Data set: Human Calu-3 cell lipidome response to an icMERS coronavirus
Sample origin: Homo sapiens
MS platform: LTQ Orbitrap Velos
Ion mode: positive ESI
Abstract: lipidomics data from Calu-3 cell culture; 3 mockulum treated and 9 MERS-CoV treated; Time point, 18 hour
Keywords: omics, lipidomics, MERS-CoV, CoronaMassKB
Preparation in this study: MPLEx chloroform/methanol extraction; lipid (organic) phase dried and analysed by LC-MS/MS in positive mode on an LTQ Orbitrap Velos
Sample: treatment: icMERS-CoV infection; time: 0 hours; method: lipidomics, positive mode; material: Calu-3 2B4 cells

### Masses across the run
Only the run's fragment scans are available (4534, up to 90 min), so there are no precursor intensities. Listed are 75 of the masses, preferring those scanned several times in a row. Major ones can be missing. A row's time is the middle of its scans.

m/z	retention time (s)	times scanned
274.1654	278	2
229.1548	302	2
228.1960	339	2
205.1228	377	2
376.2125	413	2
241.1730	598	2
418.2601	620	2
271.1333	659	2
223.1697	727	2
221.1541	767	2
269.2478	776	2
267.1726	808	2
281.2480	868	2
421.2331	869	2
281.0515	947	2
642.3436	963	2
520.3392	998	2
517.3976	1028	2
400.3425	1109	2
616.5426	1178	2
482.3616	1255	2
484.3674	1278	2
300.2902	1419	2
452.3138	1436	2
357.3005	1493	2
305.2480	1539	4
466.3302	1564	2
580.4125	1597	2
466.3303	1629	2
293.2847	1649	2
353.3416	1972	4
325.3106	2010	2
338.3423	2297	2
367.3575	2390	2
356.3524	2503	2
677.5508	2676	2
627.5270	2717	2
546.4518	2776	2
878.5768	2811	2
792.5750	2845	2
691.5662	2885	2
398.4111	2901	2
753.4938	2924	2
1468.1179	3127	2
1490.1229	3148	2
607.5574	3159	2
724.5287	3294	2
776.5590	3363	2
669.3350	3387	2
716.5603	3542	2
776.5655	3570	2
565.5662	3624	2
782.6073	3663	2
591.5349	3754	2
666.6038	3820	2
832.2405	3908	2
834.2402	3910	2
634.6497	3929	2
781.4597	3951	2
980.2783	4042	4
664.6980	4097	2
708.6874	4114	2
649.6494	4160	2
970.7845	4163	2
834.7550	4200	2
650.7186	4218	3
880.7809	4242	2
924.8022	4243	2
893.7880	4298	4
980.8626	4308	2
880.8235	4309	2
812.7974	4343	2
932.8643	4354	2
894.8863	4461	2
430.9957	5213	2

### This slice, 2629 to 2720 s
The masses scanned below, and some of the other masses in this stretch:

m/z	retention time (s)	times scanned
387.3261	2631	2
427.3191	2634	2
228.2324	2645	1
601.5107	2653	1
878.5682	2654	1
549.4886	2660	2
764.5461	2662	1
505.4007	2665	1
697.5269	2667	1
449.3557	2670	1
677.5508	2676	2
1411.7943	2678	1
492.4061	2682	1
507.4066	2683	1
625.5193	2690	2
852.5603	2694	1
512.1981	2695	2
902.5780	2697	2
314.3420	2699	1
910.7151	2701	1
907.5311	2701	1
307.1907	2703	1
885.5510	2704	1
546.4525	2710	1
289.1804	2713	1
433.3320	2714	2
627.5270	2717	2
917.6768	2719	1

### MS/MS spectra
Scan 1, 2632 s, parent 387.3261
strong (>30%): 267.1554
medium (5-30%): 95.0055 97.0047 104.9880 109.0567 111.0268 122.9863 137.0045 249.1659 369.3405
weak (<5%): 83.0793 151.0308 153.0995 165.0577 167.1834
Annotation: Ion formula C26H43O2+; adduct and structure open. This scan alone may not settle the call. Much of the strong signal is not assigned to this ion.

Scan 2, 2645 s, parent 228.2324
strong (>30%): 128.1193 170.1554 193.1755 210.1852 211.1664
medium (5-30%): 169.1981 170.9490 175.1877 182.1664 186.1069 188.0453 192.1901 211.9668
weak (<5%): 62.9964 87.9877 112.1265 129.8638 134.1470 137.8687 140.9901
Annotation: Best ion formula, uncertain: C14H30NO+. This scan alone may not settle the call. Much of the strong signal is not assigned to this ion.

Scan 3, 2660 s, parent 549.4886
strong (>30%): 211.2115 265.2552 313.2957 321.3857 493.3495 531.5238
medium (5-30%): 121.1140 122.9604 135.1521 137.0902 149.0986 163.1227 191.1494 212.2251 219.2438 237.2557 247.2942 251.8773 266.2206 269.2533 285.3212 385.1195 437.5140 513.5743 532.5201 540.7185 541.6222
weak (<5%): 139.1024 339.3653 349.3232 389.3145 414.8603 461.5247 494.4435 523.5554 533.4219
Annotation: Ion formula C35H65O4+; adduct and structure open. This scan alone may not settle the call.

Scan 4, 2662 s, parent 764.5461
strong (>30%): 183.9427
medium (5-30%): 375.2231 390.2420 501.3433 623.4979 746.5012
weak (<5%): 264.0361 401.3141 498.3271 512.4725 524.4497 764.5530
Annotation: Best ion formula, uncertain: C40H79NO10P+. This ion alone may not settle the call. Much of the strong signal is not assigned to this ion.

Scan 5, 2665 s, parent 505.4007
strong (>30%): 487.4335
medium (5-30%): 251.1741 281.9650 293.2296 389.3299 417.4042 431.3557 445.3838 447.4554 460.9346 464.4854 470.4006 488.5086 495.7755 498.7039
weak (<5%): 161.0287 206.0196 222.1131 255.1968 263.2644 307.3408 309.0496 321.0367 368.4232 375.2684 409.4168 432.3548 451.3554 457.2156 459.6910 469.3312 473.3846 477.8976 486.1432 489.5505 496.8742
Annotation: Best ion formula, uncertain: C30H53N2O4+. This scan alone may not settle the call. Much of the strong signal is not assigned to this ion.

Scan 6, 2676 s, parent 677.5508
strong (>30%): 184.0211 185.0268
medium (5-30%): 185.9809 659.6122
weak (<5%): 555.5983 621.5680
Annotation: Likely inorganic or metal-containing ion. This scan alone may not settle the call. Estimated probability 0.78.

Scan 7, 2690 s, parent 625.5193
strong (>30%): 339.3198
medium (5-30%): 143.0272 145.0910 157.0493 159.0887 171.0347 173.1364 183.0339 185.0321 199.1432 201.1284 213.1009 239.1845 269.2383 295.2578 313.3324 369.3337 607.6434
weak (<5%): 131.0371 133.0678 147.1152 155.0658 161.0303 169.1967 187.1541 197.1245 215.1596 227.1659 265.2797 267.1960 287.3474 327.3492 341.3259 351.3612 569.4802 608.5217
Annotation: Ion formula C41H69O4+; adduct and structure open. This scan alone may not settle the call. Much of the strong signal is not assigned to this ion.

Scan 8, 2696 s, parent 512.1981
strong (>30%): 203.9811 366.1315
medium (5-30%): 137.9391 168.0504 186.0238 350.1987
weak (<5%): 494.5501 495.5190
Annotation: Ion formula C20H34NO14+; adduct and structure open. This scan alone may not settle the call. Much of the strong signal is not assigned to this ion.

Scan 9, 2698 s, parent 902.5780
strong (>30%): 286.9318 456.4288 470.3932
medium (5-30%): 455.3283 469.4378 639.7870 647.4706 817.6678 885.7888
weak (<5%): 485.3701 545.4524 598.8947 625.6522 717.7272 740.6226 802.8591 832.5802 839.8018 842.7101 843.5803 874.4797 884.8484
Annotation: Best ion formula, uncertain: C47H85NO13P+. This ion alone may not settle the call. Estimated probability 0.67.
Peaks: 286.9318 = C4H2NO12P+• | 455.3283 = C26H48O4P+ | 647.4706 = C38H66NO5P+•

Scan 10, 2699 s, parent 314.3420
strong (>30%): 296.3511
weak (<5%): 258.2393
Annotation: Best ion formula, uncertain: C20H44NO+. Much of the strong signal is not assigned to this ion.

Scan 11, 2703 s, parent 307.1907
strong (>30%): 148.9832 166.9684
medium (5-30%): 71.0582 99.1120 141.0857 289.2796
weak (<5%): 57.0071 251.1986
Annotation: Ion formula C18H27O4+; adduct and structure open. This scan alone may not settle the call. Much of the strong signal is not assigned to this ion.

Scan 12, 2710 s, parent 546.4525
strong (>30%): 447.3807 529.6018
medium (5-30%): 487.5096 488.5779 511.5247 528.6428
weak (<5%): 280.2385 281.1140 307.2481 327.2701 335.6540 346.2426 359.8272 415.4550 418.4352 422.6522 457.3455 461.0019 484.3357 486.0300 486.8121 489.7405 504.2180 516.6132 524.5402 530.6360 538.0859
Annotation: Best ion formula, uncertain: C34H60NO4+. This scan alone may not settle the call.

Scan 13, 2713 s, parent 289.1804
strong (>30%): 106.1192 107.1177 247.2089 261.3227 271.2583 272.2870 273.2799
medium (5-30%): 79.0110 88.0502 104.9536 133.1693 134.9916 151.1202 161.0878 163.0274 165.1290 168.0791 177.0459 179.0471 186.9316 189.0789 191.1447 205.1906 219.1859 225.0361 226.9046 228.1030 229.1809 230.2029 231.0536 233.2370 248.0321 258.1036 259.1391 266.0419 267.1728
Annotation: Ion formula C18H25O3+; adduct and structure open. This scan alone may not settle the call. Much of the strong signal is not assigned to this ion.

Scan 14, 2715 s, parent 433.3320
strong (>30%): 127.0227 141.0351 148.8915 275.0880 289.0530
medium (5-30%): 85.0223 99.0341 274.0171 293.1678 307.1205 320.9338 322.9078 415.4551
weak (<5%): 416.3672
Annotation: Best ion formula, uncertain: C27H45O4+. This scan alone may not settle the call. Much of the strong signal is not assigned to this ion.

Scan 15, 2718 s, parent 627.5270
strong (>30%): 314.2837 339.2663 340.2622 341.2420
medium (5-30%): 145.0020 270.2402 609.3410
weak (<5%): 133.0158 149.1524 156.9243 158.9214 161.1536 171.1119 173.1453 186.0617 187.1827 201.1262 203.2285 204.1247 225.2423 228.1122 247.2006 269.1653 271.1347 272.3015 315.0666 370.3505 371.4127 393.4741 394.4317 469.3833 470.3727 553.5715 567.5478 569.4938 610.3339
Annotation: Best ion formula, uncertain: C41H69O4+. What was isolated is the M+2 isotope of that ion.

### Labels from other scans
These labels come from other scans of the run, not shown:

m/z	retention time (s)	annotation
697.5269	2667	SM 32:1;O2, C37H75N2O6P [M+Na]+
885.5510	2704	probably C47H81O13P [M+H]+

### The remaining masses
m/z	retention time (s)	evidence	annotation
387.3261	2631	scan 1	probably C26H43O2+ (the spectrum may be mixed)
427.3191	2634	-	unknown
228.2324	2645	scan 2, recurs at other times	tentatively C14H30NO+ (the spectrum may be mixed) (perhaps background, or a peak's tail)
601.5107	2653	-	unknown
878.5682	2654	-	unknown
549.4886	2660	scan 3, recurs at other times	probably C35H65O4+ (perhaps background, or a peak's tail)
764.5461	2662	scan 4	tentatively C40H79NO10P+ (the spectrum may be mixed)
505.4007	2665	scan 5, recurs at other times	tentatively C30H53N2O4+ (the spectrum may be mixed) (perhaps background, or a peak's tail)
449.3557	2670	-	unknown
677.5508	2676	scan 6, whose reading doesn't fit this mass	unknown
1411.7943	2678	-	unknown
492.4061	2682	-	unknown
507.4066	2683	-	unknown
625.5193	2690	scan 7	probably C41H69O4+ (the spectrum may be mixed)
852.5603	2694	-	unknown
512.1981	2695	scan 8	probably C20H34NO14+ (the spectrum may be mixed)
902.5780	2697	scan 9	tentatively C47H85NO13P+
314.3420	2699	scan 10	tentatively C20H44NO+ (the spectrum may be mixed)
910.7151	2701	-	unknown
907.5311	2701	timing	probably [M+Na]+ of the molecule that gives 885.5510 (C47H81O13P)
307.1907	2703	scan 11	probably C18H27O4+ (the spectrum may be mixed)
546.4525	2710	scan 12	tentatively C34H60NO4+
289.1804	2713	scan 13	probably C18H25O3+ (the spectrum may be mixed)
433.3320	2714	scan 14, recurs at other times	tentatively C27H45O4+ (the spectrum may be mixed) (perhaps background, or a peak's tail)
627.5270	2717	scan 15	perhaps an isotope peak of C41H69O4+
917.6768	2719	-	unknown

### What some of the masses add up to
- At 2704 s, 2 masses probably come from one molecule, C47H81O13P: 885.5510 [M+H]+ and 907.5311 [M+Na]+.